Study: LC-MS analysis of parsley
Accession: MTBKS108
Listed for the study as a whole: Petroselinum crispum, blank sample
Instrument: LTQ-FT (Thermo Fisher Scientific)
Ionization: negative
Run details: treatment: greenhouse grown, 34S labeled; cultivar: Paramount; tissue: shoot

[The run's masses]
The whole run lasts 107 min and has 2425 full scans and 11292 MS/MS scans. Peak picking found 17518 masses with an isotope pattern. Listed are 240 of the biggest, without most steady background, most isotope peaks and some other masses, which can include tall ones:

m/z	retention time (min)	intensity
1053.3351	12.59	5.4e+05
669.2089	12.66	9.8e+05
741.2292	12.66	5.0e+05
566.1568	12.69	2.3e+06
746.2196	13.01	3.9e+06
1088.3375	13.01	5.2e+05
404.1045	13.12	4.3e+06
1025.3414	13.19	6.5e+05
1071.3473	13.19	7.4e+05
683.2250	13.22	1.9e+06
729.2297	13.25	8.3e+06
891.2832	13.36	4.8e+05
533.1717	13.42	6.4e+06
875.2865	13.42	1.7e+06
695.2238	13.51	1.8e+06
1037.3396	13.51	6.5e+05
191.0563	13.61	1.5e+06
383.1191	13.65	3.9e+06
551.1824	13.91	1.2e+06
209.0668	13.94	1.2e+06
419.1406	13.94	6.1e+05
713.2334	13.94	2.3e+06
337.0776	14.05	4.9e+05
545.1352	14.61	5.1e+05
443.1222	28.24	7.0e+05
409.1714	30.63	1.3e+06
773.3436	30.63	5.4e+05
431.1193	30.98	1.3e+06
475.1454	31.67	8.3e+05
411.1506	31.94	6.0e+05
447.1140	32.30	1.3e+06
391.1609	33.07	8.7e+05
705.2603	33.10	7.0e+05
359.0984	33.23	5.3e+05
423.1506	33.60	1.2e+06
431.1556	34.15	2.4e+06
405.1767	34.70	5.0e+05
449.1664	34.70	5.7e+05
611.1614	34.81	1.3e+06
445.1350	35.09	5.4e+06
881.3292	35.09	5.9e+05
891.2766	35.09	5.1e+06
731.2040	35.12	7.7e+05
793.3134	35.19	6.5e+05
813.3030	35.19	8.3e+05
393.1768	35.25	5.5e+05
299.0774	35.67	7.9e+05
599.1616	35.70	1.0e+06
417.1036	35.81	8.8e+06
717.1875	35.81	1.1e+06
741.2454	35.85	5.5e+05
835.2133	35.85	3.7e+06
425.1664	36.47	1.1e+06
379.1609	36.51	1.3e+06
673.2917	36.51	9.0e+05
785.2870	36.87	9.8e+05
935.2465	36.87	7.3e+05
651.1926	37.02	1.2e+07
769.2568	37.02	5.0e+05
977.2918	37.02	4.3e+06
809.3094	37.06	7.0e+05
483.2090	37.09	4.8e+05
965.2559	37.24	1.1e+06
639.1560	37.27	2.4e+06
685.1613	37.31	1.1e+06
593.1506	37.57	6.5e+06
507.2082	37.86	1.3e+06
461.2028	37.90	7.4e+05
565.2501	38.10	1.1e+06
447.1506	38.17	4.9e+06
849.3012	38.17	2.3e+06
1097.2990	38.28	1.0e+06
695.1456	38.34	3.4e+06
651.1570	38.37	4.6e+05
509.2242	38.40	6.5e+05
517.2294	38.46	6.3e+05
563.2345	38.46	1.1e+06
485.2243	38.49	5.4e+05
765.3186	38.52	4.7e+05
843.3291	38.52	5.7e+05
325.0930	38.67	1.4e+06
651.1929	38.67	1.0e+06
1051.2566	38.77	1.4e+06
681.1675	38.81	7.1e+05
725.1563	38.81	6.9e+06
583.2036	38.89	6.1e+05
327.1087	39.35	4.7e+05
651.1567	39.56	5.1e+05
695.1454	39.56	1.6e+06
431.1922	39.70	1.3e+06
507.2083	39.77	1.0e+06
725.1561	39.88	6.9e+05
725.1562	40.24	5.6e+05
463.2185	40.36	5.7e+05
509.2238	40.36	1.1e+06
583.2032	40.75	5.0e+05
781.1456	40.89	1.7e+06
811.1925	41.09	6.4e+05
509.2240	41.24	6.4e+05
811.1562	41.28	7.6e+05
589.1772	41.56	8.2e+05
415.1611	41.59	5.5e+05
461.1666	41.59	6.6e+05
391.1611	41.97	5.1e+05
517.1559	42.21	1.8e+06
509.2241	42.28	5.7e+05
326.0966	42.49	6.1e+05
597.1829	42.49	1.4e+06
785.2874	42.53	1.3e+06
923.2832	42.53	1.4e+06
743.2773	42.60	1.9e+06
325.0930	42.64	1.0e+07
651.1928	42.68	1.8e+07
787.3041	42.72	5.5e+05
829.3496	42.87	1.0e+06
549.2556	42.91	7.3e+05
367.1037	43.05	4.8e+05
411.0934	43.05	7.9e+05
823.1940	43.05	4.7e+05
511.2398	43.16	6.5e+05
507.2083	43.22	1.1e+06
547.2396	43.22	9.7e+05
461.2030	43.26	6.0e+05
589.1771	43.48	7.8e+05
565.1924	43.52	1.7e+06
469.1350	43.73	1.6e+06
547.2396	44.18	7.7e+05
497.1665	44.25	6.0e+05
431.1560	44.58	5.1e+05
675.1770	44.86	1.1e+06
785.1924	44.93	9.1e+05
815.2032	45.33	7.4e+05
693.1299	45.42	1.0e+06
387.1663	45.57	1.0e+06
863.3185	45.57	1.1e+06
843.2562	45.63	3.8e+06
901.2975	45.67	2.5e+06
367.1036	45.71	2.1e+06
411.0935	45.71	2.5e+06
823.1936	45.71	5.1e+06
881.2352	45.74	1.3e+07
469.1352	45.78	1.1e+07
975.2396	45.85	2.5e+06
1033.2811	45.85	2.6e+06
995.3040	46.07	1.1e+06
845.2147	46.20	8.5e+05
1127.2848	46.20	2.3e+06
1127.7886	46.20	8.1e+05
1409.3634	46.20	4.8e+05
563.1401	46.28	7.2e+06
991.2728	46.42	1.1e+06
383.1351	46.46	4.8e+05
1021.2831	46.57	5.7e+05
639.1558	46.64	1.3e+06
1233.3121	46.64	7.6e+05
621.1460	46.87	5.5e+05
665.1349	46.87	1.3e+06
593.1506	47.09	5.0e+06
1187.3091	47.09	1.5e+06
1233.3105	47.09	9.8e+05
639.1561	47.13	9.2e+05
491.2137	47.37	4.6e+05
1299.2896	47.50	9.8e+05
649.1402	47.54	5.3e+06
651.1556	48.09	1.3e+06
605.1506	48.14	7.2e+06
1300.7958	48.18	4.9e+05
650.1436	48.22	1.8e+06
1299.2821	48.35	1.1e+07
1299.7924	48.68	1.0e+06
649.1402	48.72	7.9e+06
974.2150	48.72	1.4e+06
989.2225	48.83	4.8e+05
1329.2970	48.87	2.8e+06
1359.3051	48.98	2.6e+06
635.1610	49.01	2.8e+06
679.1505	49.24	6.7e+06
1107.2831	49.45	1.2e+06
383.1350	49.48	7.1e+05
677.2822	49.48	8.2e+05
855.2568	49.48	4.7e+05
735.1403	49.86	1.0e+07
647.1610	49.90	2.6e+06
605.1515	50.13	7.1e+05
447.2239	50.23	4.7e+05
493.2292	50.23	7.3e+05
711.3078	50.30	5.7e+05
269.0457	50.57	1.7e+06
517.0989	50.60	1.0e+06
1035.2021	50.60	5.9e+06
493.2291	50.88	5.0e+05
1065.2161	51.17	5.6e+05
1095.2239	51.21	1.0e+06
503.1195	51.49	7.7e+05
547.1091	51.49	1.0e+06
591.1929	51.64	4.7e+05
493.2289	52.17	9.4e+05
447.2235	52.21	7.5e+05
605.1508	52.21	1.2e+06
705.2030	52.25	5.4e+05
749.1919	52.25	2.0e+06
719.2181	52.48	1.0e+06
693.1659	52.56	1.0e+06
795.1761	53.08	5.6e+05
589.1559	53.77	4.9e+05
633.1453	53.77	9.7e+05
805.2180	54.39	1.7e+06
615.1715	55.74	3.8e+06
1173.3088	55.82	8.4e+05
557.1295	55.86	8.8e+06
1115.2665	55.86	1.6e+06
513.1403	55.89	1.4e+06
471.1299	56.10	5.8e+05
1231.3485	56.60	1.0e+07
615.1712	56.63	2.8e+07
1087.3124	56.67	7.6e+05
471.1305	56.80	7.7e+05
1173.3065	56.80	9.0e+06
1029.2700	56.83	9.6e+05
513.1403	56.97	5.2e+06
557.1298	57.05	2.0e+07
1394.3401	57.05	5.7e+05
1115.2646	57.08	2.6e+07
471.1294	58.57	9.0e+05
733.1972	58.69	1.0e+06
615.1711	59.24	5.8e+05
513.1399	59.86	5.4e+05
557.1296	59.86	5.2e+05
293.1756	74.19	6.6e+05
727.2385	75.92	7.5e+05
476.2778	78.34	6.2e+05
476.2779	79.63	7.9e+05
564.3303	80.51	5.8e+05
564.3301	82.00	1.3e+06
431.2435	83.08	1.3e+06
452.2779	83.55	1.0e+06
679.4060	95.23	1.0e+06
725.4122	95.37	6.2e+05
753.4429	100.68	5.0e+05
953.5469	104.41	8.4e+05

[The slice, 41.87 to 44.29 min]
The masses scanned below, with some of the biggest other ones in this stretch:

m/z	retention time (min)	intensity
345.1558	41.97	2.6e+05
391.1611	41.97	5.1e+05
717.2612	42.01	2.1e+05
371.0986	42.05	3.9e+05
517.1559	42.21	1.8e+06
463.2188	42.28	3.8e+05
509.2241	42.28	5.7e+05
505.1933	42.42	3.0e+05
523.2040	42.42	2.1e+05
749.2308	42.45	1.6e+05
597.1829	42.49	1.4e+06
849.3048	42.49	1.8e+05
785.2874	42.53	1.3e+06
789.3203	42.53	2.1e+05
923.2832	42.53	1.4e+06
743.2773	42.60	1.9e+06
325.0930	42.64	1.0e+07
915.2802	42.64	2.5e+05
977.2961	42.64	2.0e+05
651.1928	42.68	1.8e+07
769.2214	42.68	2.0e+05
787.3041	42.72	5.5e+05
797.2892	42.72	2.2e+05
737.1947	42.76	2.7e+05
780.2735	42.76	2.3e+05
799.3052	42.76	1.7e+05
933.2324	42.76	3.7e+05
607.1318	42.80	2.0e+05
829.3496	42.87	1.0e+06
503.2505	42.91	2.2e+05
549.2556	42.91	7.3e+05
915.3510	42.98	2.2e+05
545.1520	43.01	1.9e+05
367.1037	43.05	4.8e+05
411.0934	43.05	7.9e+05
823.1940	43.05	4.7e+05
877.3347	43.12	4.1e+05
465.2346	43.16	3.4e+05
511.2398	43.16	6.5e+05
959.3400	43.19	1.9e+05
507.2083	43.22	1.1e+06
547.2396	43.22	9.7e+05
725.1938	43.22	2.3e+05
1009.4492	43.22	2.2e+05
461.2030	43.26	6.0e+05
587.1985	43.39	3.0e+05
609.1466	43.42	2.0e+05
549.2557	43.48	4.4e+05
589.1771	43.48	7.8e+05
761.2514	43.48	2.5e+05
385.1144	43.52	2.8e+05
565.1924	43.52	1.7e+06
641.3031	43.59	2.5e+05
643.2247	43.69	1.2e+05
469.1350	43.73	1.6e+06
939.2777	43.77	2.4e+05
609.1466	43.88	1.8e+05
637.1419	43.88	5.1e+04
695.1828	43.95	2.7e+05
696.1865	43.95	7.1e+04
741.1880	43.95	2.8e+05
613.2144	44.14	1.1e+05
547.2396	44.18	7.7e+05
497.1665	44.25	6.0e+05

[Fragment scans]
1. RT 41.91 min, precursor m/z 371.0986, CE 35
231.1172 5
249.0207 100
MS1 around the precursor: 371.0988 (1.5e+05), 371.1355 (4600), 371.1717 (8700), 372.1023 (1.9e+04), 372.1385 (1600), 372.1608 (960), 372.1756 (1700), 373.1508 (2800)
Ion formula C16H19O10-; adduct and structure open. A better scan would help confirm this. Much of the strong signal is not assigned to this ion.

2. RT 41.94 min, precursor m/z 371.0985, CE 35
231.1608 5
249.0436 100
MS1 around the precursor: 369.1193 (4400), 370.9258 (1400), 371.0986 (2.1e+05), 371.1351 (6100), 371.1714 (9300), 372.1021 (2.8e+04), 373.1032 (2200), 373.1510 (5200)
Ion formula C16H19O10-; adduct and structure open. A better scan would help confirm this. Much of the strong signal is not assigned to this ion.

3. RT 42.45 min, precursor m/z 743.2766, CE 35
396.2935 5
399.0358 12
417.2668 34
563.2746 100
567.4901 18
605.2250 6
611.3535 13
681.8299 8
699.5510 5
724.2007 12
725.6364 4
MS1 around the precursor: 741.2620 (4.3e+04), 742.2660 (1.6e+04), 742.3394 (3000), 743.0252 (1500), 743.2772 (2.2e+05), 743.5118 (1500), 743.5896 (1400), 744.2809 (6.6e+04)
Best ion formula, uncertain: C34H47O18-. A better scan would help confirm this.

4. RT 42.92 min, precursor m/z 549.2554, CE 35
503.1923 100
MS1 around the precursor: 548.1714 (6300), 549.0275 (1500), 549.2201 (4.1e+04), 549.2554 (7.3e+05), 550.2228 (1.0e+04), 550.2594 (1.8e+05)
Best ion formula, uncertain: C25H41O13-. A better scan would help confirm this. Much of the strong signal is not assigned to this ion.

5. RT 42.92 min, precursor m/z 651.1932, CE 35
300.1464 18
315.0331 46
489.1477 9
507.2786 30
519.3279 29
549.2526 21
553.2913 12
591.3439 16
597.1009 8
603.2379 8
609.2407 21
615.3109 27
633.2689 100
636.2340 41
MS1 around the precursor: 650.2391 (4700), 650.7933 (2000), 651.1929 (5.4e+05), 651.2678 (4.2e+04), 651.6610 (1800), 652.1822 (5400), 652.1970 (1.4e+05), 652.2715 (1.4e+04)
Best ion formula, uncertain: C30H35O16-. Much of the strong signal is not assigned to this ion.

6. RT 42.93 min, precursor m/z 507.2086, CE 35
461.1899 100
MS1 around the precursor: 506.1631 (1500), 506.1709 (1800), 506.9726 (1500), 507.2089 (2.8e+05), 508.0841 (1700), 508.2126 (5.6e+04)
Best ion formula, uncertain: C22H35O13-. A better scan would help confirm this. Much of the strong signal is not assigned to this ion.

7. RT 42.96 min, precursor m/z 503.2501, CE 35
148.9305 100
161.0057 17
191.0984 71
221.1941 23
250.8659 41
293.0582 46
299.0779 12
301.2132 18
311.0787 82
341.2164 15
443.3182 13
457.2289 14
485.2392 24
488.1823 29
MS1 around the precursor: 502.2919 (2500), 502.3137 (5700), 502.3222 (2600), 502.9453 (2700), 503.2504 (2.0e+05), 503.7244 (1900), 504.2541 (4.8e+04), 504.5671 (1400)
Best ion formula, uncertain: C24H39O11-. This ion alone may not settle the call. Much of the strong signal is not assigned to this ion.

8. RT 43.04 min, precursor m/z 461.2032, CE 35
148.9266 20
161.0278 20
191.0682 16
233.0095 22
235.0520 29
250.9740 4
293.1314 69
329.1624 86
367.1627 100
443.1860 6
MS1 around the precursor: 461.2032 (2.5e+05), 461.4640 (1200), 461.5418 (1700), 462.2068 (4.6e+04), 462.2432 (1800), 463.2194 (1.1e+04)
Best ion formula, uncertain: C21H33O11-.

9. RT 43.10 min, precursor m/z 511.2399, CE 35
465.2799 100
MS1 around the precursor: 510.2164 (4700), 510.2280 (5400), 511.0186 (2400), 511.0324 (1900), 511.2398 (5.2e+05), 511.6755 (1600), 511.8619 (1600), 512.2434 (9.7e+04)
Best ion formula, uncertain: C22H39O13-. A better scan would help confirm this. Much of the strong signal is not assigned to this ion.

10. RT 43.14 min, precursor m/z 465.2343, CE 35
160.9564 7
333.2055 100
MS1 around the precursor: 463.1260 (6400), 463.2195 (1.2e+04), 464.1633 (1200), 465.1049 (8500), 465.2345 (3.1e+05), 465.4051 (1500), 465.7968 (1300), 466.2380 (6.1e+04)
Appears at about the same time as scan 9, and the two masses fit one molecule, C21H38O11, as [M+HCOO]- there and [M-H]- here. That would make the ion C21H37O11-.

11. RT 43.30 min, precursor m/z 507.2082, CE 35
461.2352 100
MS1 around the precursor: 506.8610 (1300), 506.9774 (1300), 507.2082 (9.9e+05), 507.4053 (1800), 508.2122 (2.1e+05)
Ion formula C22H35O13-; adduct and structure open. This ion alone may not settle the call. Much of the strong signal is not assigned to this ion.

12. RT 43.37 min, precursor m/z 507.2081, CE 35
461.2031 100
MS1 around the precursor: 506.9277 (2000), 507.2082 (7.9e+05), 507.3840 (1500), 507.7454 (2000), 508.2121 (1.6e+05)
Best ion formula, uncertain: C22H35O13-. A better scan would help confirm this. Estimated probability 0.76.
Assigned peaks:
- 461.2031 C21H33O11- (loss of CH2O2)

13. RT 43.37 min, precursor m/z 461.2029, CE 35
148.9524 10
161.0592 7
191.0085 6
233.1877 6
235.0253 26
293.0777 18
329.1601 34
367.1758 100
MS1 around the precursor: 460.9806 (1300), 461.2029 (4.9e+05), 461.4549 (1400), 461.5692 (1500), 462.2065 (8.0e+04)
Elutes with scan 12, which has this ion among its fragments, so it may be a piece formed before the scan. Going by this scan only: Ion formula C21H33O11-; adduct and structure open. A better scan would help confirm this. Estimated probability 0.92.
Assigned peaks:
- 367.1758 C19H27O7- (loss of C2H6O4)
- 329.1601 C16H25O7-
- 235.0253 C11H7O6-

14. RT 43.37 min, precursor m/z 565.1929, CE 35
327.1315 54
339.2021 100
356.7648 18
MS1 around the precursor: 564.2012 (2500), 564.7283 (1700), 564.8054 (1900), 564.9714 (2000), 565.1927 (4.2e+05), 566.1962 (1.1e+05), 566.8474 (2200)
Best ion formula, uncertain: C27H33O13-.

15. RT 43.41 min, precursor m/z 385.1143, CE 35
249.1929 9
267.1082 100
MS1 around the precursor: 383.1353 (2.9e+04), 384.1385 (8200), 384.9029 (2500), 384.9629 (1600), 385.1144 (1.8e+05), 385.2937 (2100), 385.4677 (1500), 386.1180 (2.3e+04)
Best ion formula, uncertain: C17H21O10-. This ion alone may not settle the call.

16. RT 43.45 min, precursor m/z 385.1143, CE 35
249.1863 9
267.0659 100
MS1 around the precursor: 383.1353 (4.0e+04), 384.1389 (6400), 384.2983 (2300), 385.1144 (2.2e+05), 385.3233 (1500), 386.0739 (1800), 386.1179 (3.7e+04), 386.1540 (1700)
Best ion formula, uncertain: C17H21O10-. This ion alone may not settle the call. Estimated probability 0.66.
Assigned peaks:
- 267.0659 C16H11O4-

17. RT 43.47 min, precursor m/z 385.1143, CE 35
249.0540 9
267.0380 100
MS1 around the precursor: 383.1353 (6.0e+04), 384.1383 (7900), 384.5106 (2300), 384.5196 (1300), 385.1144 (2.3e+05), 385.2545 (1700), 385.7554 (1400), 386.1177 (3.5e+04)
Best ion formula, uncertain: C17H21O10-. This ion alone may not settle the call.

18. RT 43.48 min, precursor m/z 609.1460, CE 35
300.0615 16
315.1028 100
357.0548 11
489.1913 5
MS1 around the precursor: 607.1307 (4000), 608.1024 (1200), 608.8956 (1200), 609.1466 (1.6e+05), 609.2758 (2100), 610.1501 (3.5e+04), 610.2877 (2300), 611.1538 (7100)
Best ion formula, uncertain: C27H29O16-. A better scan would help confirm this. Estimated probability 0.83.
Assigned peaks:
- 315.1028 C21H15O3-

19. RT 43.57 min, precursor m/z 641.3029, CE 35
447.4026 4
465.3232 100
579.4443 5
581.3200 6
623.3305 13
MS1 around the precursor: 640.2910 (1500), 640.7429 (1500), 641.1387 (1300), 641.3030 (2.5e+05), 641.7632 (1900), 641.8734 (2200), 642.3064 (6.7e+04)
Tentative formulas, best first: C28H49O16- 0.80.

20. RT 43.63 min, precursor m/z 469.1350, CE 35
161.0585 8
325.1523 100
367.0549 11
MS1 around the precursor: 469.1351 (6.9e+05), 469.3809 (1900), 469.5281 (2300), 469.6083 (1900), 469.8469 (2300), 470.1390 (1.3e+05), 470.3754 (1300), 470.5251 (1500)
Ion formula C21H25O12-; adduct and structure open. A better scan would help confirm this. Much of the strong signal is not assigned to this ion.

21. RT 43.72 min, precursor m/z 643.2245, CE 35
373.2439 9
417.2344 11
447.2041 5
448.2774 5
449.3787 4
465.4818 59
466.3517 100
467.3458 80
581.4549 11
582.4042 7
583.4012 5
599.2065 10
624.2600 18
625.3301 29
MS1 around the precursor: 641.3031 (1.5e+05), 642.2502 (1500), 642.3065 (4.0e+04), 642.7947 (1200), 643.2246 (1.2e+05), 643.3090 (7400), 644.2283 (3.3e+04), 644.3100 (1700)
Best ion formula, uncertain: C29H39O16-. Much of the strong signal is not assigned to this ion.

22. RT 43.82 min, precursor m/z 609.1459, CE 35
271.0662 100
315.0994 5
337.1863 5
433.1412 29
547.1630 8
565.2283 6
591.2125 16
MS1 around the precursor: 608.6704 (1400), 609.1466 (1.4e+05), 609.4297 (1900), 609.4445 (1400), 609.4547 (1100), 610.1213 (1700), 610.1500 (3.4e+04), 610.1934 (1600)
Ion formula C27H29O16-; adduct and structure open. A better scan would help confirm this. Estimated probability 0.97.
Assigned peaks:
- 271.0662 C8H15O10-

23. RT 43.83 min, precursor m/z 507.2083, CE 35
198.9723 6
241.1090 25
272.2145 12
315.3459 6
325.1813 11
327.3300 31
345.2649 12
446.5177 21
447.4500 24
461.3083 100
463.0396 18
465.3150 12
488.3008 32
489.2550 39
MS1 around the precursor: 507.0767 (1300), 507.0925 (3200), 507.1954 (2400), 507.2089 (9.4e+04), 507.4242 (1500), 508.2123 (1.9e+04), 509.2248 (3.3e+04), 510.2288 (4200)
Best ion formula, uncertain: C22H35O13-. Much of the strong signal is not assigned to this ion.

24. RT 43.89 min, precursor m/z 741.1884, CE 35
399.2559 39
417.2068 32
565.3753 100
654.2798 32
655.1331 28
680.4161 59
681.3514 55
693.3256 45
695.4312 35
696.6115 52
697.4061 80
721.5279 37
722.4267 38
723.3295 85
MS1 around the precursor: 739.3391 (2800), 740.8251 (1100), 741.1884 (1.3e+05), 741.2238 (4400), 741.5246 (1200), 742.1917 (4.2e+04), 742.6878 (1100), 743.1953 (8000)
Best ion formula, uncertain: C32H37O20-. Much of the strong signal is not assigned to this ion.

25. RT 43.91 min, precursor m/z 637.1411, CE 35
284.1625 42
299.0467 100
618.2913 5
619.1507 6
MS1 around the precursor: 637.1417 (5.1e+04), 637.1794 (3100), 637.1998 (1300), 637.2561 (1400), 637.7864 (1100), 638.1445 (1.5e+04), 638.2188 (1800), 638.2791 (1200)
Tentative formulas, best first: C36H24F3N2O4S- 0.32.

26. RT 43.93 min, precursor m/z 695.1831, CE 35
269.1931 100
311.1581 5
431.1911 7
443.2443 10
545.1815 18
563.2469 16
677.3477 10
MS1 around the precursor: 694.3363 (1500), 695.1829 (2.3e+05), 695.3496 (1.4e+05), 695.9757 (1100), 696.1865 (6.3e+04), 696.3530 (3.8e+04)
Best ion formula, uncertain: C31H35O18-. This ion alone may not settle the call.

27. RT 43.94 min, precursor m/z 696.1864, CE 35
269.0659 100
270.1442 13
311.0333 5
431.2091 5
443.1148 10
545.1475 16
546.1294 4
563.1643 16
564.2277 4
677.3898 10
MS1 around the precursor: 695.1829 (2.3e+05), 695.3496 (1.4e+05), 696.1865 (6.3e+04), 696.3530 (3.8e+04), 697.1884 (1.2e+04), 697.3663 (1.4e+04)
C31H35O18-; most likely C31H36O18 as [M-H]-. No structure assigned. The selected precursor is its M+1 isotope peak. Estimated probability 0.79.

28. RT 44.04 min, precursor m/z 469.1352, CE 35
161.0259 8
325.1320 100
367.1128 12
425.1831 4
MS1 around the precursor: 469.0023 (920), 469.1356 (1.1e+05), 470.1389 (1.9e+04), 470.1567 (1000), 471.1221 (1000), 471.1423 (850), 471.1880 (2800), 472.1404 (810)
Ion formula C21H25O12-; adduct and structure open. A better scan would help confirm this.

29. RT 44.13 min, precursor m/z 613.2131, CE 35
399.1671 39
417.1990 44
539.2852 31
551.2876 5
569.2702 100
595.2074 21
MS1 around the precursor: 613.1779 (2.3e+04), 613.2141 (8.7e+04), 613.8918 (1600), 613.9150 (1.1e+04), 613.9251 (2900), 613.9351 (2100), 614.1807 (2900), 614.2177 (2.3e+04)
Best ion formula, uncertain: C28H37O15-. Much of the strong signal is not assigned to this ion.

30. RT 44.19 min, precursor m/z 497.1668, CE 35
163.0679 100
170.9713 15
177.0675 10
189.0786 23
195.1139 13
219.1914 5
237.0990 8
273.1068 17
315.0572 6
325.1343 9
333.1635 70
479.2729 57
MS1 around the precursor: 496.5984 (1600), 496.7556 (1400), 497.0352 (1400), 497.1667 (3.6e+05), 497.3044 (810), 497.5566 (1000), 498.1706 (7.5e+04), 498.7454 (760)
Best ion formula, uncertain: C23H29O12-. A better scan would help confirm this. Much of the strong signal is not assigned to this ion.

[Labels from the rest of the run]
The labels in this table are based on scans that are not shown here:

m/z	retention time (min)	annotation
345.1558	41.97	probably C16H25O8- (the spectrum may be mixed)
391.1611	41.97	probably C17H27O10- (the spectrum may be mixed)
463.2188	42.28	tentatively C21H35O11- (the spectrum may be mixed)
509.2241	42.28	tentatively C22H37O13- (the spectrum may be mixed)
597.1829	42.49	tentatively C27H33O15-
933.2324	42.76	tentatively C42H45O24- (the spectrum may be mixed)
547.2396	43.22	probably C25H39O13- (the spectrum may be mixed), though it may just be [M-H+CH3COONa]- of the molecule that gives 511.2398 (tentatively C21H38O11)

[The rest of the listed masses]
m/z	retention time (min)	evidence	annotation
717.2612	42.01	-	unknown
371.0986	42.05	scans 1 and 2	probably C16H19O10- (the spectrum may be mixed)
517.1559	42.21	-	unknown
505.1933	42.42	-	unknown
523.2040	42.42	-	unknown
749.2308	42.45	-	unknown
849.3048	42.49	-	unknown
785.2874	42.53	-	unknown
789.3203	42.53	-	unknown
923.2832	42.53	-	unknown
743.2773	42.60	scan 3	tentatively C34H47O18-
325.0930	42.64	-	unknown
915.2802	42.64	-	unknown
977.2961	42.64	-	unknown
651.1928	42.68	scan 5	tentatively C30H35O16- (the spectrum may be mixed)
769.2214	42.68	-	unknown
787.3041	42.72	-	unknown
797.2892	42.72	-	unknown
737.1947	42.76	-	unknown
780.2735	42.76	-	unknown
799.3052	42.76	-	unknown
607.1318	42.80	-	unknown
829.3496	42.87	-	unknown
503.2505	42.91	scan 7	tentatively C24H39O11- (the spectrum may be mixed)
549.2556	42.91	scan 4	tentatively C25H41O13- (the spectrum may be mixed)
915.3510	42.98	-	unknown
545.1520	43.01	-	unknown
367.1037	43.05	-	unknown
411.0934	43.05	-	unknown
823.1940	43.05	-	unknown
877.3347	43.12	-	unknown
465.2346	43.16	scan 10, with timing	probably [M-H]- of the molecule that gives 511.2398 (tentatively C21H38O11)
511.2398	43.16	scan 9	tentatively C22H39O13- (the spectrum may be mixed), which with 465.2346 fits [M+HCOO]- of C21H38O11
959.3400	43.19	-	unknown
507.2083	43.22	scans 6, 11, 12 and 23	tentatively C22H35O13- (the spectrum may be mixed)
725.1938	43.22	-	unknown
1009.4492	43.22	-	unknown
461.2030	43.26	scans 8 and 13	tentatively C21H33O11-
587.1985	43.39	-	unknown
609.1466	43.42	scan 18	tentatively C27H29O16-
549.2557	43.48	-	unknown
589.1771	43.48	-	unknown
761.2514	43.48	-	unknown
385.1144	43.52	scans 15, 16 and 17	tentatively C17H21O10-
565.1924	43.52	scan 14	tentatively C27H33O13-
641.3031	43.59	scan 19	unknown
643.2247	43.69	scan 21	tentatively C29H39O16- (the spectrum may be mixed)
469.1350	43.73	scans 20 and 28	probably C21H25O12- (the spectrum may be mixed)
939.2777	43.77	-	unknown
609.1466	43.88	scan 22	probably C27H29O16-
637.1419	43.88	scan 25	unknown
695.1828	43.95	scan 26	tentatively C31H35O18-
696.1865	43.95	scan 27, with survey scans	probably an isotope peak of 695.1828
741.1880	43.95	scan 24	tentatively C32H37O20- (the spectrum may be mixed)
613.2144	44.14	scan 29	tentatively C28H37O15- (the spectrum may be mixed)
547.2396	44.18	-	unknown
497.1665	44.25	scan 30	tentatively C23H29O12- (the spectrum may be mixed)

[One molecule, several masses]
- At 43.16 min, 2 masses probably come from one molecule, C21H38O11: 511.2398 [M+HCOO]- and 465.2346 [M-H]-.